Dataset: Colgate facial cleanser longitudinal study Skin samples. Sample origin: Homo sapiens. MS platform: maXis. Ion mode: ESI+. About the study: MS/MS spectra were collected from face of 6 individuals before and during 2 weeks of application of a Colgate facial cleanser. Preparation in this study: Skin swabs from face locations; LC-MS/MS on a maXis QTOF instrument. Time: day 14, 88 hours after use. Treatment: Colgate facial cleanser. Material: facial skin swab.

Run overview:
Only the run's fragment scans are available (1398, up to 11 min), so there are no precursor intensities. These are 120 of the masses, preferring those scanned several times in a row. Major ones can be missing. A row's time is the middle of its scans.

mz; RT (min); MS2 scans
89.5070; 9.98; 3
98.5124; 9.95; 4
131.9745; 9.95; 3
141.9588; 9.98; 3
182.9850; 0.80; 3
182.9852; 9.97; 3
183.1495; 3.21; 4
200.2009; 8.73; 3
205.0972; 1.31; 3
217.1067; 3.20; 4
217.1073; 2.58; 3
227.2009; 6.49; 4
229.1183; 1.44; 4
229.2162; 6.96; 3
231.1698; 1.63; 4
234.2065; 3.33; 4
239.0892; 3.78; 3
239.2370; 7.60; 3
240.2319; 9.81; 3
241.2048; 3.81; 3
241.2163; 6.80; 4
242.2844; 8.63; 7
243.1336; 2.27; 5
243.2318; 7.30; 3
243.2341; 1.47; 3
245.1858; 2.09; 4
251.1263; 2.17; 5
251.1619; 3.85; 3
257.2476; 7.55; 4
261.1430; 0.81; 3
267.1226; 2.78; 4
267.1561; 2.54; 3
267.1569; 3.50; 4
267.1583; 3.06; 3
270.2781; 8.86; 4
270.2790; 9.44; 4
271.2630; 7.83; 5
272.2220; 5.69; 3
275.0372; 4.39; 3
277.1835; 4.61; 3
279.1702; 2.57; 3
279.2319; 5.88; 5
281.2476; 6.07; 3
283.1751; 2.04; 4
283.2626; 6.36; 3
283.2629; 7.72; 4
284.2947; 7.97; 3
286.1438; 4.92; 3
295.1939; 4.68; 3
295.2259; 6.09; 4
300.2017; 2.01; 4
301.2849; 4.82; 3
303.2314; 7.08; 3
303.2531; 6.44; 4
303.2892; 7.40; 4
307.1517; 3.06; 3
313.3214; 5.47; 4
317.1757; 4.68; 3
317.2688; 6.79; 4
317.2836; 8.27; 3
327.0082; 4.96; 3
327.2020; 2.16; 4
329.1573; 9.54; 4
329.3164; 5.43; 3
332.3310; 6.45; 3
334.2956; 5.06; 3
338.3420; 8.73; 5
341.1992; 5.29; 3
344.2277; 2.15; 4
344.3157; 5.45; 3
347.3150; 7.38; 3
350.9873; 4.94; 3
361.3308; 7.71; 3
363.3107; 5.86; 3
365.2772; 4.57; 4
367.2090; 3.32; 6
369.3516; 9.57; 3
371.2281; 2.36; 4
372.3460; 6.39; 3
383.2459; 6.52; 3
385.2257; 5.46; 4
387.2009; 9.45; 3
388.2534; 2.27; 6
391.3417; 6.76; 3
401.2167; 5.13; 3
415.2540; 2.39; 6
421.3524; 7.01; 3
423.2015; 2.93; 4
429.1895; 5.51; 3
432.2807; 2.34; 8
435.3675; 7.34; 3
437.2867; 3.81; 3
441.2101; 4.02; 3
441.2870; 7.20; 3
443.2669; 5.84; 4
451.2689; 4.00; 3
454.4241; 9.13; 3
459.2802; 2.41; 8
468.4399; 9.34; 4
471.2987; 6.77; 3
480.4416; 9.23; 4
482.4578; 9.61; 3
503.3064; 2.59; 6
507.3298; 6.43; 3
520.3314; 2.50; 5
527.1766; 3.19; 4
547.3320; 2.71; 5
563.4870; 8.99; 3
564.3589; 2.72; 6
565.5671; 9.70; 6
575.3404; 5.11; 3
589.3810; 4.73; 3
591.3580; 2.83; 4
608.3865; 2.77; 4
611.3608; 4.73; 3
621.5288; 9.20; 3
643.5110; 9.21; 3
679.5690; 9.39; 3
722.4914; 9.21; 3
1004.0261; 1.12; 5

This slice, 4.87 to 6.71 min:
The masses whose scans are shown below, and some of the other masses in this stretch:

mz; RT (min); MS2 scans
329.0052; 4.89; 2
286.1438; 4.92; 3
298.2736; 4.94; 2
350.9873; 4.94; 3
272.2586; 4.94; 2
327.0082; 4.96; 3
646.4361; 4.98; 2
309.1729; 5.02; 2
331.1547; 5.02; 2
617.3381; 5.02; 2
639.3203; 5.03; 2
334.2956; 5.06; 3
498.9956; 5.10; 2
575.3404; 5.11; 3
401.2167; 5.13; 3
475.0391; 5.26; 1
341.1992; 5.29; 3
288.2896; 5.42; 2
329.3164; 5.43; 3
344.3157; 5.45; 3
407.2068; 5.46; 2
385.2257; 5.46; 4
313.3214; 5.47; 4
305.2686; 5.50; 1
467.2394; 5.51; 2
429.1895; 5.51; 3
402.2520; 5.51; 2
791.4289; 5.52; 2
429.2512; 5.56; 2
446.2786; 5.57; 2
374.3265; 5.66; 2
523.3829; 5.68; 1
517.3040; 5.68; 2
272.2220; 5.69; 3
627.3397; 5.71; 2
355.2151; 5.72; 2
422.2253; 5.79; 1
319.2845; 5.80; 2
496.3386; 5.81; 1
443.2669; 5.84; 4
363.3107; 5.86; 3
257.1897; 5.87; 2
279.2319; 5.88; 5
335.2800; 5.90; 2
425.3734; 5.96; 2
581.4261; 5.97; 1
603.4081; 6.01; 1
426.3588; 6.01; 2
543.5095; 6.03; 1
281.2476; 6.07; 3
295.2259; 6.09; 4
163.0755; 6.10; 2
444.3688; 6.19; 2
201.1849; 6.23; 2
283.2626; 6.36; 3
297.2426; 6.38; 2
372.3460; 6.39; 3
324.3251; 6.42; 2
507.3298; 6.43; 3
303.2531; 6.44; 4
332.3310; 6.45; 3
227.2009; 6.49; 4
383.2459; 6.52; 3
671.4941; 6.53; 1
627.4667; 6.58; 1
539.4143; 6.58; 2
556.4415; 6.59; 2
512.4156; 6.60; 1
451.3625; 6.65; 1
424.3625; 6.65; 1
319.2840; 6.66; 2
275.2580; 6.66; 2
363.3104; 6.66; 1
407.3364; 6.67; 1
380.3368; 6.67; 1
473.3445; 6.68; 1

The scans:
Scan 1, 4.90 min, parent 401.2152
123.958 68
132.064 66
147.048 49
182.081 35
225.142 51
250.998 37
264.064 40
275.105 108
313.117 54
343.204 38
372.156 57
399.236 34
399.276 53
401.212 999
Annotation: Ion formula probably C18H34NaO8+. A better scan would help confirm this.

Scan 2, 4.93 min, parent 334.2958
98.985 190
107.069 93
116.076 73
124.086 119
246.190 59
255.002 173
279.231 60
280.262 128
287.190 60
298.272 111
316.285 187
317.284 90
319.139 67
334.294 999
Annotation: Ion formula probably C18H40NO4+. A better scan would help confirm this.

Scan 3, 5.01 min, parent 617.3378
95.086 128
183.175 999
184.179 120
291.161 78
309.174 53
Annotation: The ion is C28H57O10S2+. Confidence 0.96.

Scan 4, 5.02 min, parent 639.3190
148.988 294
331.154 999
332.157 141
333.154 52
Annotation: The ion is C28H56NaO10S2+. Confidence 0.94.

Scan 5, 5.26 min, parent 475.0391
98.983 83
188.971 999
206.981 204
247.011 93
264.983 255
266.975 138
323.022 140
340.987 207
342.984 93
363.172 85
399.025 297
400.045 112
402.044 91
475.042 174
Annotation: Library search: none. Ranked ion formulas (unconfirmed): C13H20N2O13PS+ 0.10.

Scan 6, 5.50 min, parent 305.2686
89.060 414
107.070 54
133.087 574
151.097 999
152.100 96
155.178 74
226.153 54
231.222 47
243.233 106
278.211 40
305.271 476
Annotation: Assigned ions: 243.233 C15H31O2+, 151.097 C6H15O4+, 107.070 C4H11O3+. Ion C17H37O4+, likely [M+H]+ of C17H36O4; structure open. Confidence 0.99. Likely class: Organooxygen compounds.
Chance of each structure for C17H36O4 [M+H]+:
2-[2-(2-undecoxyethoxy)ethoxy]ethanol, CCCCCCCCCCCOCCOCCOCCO 0.60
not listed 0.40

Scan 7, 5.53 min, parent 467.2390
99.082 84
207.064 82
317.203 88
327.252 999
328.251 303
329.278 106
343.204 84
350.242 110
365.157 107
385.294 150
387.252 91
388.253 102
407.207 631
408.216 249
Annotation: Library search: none. Ranked ion formulas (unconfirmed): C23H35N2O8+ 0.09. Low-mass fragments fit 99.082 C6H11O+.

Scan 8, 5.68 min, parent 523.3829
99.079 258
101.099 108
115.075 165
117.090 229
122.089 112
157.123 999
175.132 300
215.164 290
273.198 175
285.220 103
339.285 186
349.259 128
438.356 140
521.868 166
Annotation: Ion formula probably C27H55O9+. Confidence 0.87.
Chance of each structure for C27H56O10 [M+H-H2O]+:
PPG (9), CC(O)COC(C)COC(C)COC(C)COC(C)COC(C)COC(C)COC(C)COC(C)CO 0.14
not listed 0.86

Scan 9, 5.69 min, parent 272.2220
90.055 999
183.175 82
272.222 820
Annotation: Fragment formulas: 183.175 C12H23O+, 90.055 C3H8NO2+. The ion is C15H30NO3+. Confidence 1.00. Likely class: Carboxylic acids and derivatives.

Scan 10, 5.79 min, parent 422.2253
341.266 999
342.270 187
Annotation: Ion formula probably C18H38NaO7S+. What was isolated is the M+1 isotope of that ion. Confidence 0.73.

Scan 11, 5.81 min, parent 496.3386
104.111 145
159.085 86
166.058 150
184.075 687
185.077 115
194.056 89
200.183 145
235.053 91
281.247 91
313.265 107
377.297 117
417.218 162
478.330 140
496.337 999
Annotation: Peaks explained: 478.330 C24H49NO6P+, 281.247 C18H33O2+, 194.056 C6H13NO4P+, 184.075 C12H10NO+. The ion is C24H51NO7P+. Confidence 0.98. Likely class: Glycerophospholipids.

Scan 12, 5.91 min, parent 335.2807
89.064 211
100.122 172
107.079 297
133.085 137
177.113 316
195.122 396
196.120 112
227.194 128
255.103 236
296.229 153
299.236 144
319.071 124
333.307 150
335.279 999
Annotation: The ion is C18H39O5+. A better scan would help confirm this.

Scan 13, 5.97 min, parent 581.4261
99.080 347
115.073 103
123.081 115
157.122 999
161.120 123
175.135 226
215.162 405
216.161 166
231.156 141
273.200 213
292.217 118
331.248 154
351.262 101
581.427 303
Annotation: Ion C30H61O10+, likely [M+H]+ of C30H60O10; structure open. Confidence 0.79. Likely class: Organooxygen compounds. A better scan would help confirm this.
Chance of each structure:
C=CCOCC(C)OCC(C)OCC(C)OCC(C)OCC(C)OCC(C)OCC(C)OCC(C)OCC(C)O as [M+H]+ (in silico) 0.11
C=CCOC(C)COC(C)COC(C)COC(C)COC(C)COC(C)COC(C)COC(C)COC(C)CO as [M+H]+ (in silico) 0.04
PPG (10), CC(O)COC(C)COC(C)COC(C)COC(C)COC(C)COC(C)COC(C)COC(C)COC(C)CO as [M+H-H2O]+ 0.03
not listed 0.82

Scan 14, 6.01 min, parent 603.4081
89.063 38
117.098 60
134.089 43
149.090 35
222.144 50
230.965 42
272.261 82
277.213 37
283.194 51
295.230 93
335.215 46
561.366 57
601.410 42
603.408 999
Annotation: Elutes with scan 13, and together they fit one molecule, C30H60O10, as [M+H]+ there and [M+Na]+ here. From this scan alone: Ion formula probably C32H59O10+. A better scan would help confirm this.

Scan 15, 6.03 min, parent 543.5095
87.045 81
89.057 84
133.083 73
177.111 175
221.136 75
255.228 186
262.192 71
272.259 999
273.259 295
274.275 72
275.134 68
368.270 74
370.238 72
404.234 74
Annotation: Assigned ions: 272.259 C16H34NO2+, 87.045 C4H7O2+. Ion formula probably C32H67N2O4+. Confidence 0.58.

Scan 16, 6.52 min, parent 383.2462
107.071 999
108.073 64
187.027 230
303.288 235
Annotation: Likely 2-(2-tetradecoxyethoxy)ethyl hydrogen sulfate, CCCCCCCCCCCCCCOCCOCCOS(=O)(=O)O or a close isomer (C18H38O6S, [M+H]+). Confidence 0.75. Likely class: Organic sulfuric acids and derivatives.

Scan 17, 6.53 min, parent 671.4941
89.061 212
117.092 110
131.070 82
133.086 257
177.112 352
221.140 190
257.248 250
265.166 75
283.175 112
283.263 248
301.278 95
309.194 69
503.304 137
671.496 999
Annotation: Peaks explained: 283.263 C18H35O2+, 257.248 C16H33O2+, 221.140 C10H21O5+, 177.112 C8H17O4+, 133.086 C6H13O3+, 89.061 C4H9O2+. Ion C34H71O12+, likely [M+H]+ of C34H70O12; structure open. Confidence 0.75. Likely class: Organooxygen compounds.
Chance of each structure for C34H70O12 [M+H]+:
CCCCCCCCCCCCOCCOCCOCCOCCOCCOCCOCCOCCOCCOCCOCCO 0.38
not listed 0.62

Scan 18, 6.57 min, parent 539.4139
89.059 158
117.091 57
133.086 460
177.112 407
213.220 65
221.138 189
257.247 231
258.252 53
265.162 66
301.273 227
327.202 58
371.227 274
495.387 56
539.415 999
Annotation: Ion C28H59O9+, likely [M+H]+ of C28H58O9; structure open. Confidence 0.97. Likely class: Organooxygen compounds.
Chance of each structure for C28H58O9 [M+H]+:
Octaethylene glycol monododecyl ether, CCCCCCCCCCCCOCCOCCOCCOCCOCCOCCOCCOCCO 0.50
not listed 0.50

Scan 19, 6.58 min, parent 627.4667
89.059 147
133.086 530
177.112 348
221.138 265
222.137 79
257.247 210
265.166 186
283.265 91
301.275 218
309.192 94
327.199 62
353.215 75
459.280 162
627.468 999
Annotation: Ion C32H67O11+, likely [M+H]+ of C32H66O11; structure open. Confidence 0.95. Likely class: Organooxygen compounds.
Chance of each structure for C32H66O11 [M+H]+:
CCCCCCCCCCCCOCCOCCOCCOCCOCCOCCOCCOCCOCCOCCO 0.46
not listed 0.54

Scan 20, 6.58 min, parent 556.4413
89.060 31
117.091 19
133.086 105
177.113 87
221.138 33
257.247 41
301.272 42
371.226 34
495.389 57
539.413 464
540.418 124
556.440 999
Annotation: Appears at about the same time as scan 18, and together they fit one molecule, C28H58O9, as [M+H]+ there and [M+NH4]+ here. [M+NH4]+ of C28H58O9; a weak lead is Octaethylene glycol monododecyl ether, CCCCCCCCCCCCOCCOCCOCCOCCOCCOCCOCCOCCO or something close to it. Confidence 0.65. Likely class: Organooxygen compounds.

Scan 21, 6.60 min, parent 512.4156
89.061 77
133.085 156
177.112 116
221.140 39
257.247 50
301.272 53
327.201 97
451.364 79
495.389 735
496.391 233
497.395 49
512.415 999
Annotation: Assigned ions: 495.389 C26H55O8+, 327.201 C14H31O8+, 177.112 C8H17O4+, 133.085 C6H13O3+. [M+NH4]+ of C26H54O8; a weak lead is Dodecylheptaglycol, CCCCCCCCCCCCOCCOCCOCCOCCOCCOCCOCCO or something close to it. Confidence 0.69. Likely class: Organooxygen compounds.

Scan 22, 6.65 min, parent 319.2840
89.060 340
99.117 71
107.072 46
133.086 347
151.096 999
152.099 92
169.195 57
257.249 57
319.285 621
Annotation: Fragment formulas: 257.249 C16H33O2+, 169.195 C12H25+, 151.096 C6H15O4+, 99.117 C7H15+. The ion is C18H39O4+. Confidence 0.99. Likely class: Organooxygen compounds.

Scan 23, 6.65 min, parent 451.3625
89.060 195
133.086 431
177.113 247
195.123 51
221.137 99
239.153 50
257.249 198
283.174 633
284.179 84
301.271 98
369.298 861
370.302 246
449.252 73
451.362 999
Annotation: Peaks explained: 369.298 C22H41O4+, 283.174 C12H27O7+. Ion C24H51O7+, likely [M+H]+ of C24H50O7; structure open. Confidence 0.98. Likely class: Organooxygen compounds.

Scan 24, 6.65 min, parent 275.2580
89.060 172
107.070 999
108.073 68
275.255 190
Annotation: Likely 2-(2-dodecoxyethoxy)ethanol, CCCCCCCCCCCCOCCOCCO or a close isomer (C16H34O3, [M+H]+). Confidence 0.80. Likely class: Organooxygen compounds.

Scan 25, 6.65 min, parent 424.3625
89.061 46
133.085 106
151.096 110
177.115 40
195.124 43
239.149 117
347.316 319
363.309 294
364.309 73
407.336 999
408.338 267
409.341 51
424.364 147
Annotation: Assigned product ions: 407.336 C22H47O6+, 347.316 C20H43O4+. Likely Laureth-5, CCCCCCCCCCCCOCCOCCOCCOCCOCCO or a close isomer (C22H46O6, [M+NH4]+). Confidence 0.78. Likely class: Organooxygen compounds.

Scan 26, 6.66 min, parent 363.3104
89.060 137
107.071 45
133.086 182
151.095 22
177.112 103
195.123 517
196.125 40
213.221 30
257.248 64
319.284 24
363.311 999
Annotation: Assigned product ions: 257.248 C16H33O2+, 213.221 C14H29O+, 195.123 C8H19O5+. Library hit: 3,6,9,12-Tetraoxatetracosan-1-ol; C20H42O5; [M+H]+; CCCCCCCCCCCCOCCOCCOCCOCCO. Branching and double-bond position are not determined by this spectrum.

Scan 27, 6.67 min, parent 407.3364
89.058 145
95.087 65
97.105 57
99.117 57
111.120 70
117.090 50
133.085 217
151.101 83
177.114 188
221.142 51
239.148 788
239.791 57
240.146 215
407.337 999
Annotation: Appears at about the same time as scan 25, and together they fit one molecule, C22H46O6, as [M+NH4]+ there and [M+H]+ here. Likely Laureth-5, CCCCCCCCCCCCOCCOCCOCCOCCOCCO or a close isomer (C22H46O6, [M+H]+). Confidence 0.75. Likely class: Organooxygen compounds.
Chance of each structure for C22H46O6 [M+H]+:
Laureth-5, CCCCCCCCCCCCOCCOCCOCCOCCOCCO 0.43
CCCCCCCCC(C)CCOCCOCCOCCOCCOCCO 0.05
CCCCCCCC(CCCC)OCCOCCOCCOCCOCCO 0.04
not listed 0.48

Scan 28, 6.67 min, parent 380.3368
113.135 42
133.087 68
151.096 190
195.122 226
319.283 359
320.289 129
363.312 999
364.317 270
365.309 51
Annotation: Comes out with scan 26, and together they fit one molecule, C20H42O5, as [M+H]+ there and [M+NH4]+ here. Fragments: 363.312 C20H43O5+, 319.283 C18H39O4+. Likely 3,6,9,12-Tetraoxatetracosan-1-ol, CCCCCCCCCCCCOCCOCCOCCOCCO or a close isomer (C20H42O5, [M+NH4]+). Confidence 0.81. Likely class: Organooxygen compounds.

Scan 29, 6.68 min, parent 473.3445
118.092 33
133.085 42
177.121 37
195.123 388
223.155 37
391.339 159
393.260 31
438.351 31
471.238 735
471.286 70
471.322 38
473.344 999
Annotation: Elutes with scan 23, and the two masses fit one molecule, C24H50O7, as [M+H]+ there and [M+Na]+ here. That would make the ion C24H50NaO7+.

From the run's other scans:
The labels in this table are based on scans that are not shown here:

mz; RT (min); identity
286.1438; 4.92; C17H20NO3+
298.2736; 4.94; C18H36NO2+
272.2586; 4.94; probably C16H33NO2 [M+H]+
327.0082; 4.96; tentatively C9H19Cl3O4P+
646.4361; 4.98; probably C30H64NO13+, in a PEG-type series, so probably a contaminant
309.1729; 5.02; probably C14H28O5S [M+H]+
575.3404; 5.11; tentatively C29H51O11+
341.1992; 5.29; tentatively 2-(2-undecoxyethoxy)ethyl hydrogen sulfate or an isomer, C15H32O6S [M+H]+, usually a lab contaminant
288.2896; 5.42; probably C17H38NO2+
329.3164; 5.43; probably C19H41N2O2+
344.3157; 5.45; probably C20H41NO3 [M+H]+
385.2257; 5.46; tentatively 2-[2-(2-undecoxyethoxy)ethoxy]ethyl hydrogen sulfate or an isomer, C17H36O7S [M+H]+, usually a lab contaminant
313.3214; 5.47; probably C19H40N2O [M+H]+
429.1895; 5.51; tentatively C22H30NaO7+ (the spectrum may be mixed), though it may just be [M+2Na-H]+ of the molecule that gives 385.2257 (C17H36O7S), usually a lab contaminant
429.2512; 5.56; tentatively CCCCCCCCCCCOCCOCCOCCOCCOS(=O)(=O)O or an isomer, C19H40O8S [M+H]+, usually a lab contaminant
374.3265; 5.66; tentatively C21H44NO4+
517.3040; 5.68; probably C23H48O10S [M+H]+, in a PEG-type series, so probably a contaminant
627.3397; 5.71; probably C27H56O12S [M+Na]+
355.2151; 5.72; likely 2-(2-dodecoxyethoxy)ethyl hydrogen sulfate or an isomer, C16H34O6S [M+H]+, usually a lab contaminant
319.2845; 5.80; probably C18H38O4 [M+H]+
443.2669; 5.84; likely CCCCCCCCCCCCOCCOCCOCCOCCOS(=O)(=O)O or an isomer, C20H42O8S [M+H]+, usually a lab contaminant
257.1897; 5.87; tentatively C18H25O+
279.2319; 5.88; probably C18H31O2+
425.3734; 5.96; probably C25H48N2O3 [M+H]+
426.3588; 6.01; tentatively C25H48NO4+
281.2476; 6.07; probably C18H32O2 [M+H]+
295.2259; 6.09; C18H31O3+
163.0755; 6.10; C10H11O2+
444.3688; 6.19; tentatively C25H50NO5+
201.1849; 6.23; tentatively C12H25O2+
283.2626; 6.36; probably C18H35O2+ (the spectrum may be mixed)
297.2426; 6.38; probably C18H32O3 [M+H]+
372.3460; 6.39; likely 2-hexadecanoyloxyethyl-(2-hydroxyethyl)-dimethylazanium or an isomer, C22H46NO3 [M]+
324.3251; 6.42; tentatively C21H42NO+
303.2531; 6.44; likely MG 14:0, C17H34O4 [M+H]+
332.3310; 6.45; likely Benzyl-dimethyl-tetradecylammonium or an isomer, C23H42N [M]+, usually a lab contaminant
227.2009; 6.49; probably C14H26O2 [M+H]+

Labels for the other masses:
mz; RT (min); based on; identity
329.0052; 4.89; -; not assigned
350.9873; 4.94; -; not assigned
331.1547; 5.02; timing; probably [M+Na]+ of the molecule that gives 309.1729 (C14H28O5S)
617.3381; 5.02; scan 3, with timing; probably [2M+H]+ of the molecule that gives 309.1729 (C14H28O5S)
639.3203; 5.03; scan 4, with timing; probably [2M+Na]+ of the molecule that gives 309.1729 (C14H28O5S)
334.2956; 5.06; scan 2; tentatively C18H40NO4+
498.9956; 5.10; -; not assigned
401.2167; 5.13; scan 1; tentatively C18H34NaO8+
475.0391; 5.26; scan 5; not assigned
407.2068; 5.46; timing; probably [M+Na]+ of the molecule that gives 385.2257 (C17H36O7S), usually a lab contaminant
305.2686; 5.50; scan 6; probably C17H36O4 [M+H]+
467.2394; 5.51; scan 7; not assigned
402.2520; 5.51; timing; probably [M+NH4]+ of the molecule that gives 385.2257 (C17H36O7S), usually a lab contaminant
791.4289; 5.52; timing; probably [2M+Na]+ of the molecule that gives 385.2257 (C17H36O7S), usually a lab contaminant
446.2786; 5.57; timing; probably [M+NH4]+ of the molecule that gives 429.2512 (tentatively CCCCCCCCCCCOCCOCCOCCOCCOS(=O)(=O)O or an isomer), usually a lab contaminant
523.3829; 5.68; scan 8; tentatively C27H55O9+
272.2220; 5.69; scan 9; C15H30NO3+
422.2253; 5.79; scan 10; perhaps an isotope peak of C18H38NaO7S+
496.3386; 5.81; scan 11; C24H51NO7P+
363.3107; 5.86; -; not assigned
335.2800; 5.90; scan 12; probably C18H39O5+
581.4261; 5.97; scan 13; probably C30H60O10 [M+H]+
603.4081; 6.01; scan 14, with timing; tentatively C32H59O10+, though it may just be [M+Na]+ of the molecule that gives 581.4261 (C30H60O10)
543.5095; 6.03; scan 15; tentatively C32H67N2O4+
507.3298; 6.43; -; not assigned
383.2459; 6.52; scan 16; likely 2-(2-tetradecoxyethoxy)ethyl hydrogen sulfate or an isomer, C18H38O6S [M+H]+, usually a lab contaminant
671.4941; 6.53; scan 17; probably C34H70O12 [M+H]+
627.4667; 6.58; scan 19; probably C32H66O11 [M+H]+
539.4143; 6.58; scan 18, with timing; probably [M+H]+ of the molecule that gives 556.4415 (tentatively Octaethylene glycol monododecyl ether or an isomer), usually a lab contaminant
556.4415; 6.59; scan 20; tentatively Octaethylene glycol monododecyl ether or an isomer, C28H58O9 [M+NH4]+, usually a lab contaminant
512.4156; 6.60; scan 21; tentatively Dodecylheptaglycol or an isomer, C26H54O8 [M+NH4]+, usually a lab contaminant
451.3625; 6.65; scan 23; probably C24H50O7 [M+H]+, in a PEG-type series, so probably a contaminant
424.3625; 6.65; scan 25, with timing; probably [M+NH4]+ of the molecule that gives 407.3364 (likely Laureth-5 or an isomer), usually a lab contaminant
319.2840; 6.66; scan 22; C18H39O4+, in a PEG-type series, so probably a contaminant
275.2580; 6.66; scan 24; likely 2-(2-dodecoxyethoxy)ethanol or an isomer, C16H34O3 [M+H]+, usually a lab contaminant
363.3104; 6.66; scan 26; putatively 3,6,9,12-Tetraoxatetracosan-1-ol or an isomer, C20H42O5 [M+H]+, usually a lab contaminant
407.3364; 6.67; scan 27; likely Laureth-5 or an isomer, C22H46O6 [M+H]+, usually a lab contaminant
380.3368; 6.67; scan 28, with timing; probably [M+NH4]+ of the molecule that gives 363.3104 (putatively 3,6,9,12-Tetraoxatetracosan-1-ol or an isomer), usually a lab contaminant
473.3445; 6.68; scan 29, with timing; probably [M+Na]+ of the molecule that gives 451.3625 (C24H50O7), in a PEG-type series, so probably a contaminant

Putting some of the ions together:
- At 5.02 min, 4 masses probably come from one molecule, C14H28O5S: 309.1729 [M+H]+, 331.1547 [M+Na]+, 617.3381 [2M+H]+ and 639.3203 [2M+Na]+.
- At 5.46 min, 4 masses probably come from one molecule, tentatively 2-[2-(2-undecoxyethoxy)ethoxy]ethyl hydrogen sulfate or an isomer (C17H36O7S), usually a lab contaminant: 385.2257 [M+H]+, 407.2068 [M+Na]+, 402.2520 [M+NH4]+ and 791.4289 [2M+Na]+.
- At 5.56 min, 2 masses probably come from one molecule, tentatively CCCCCCCCCCCOCCOCCOCCOCCOS(=O)(=O)O or an isomer (C19H40O8S), usually a lab contaminant: 429.2512 [M+H]+ and 446.2786 [M+NH4]+.
- At 6.59 min, 2 masses probably come from one molecule, tentatively Octaethylene glycol monododecyl ether or an isomer (C28H58O9), usually a lab contaminant: 556.4415 [M+NH4]+ and 539.4143 [M+H]+.
- At 6.65 min, 2 masses probably come from one molecule, C24H50O7, in a PEG-type series, so probably a contaminant: 451.3625 [M+H]+ and 473.3445 [M+Na]+.
- At 6.66 min, 2 masses probably come from one molecule, putatively 3,6,9,12-Tetraoxatetracosan-1-ol or an isomer (C20H42O5), usually a lab contaminant: 363.3104 [M+H]+ and 380.3368 [M+NH4]+.
- At 6.67 min, 2 masses probably come from one molecule, likely Laureth-5 or an isomer (C22H46O6), usually a lab contaminant: 407.3364 [M+H]+ and 424.3625 [M+NH4]+.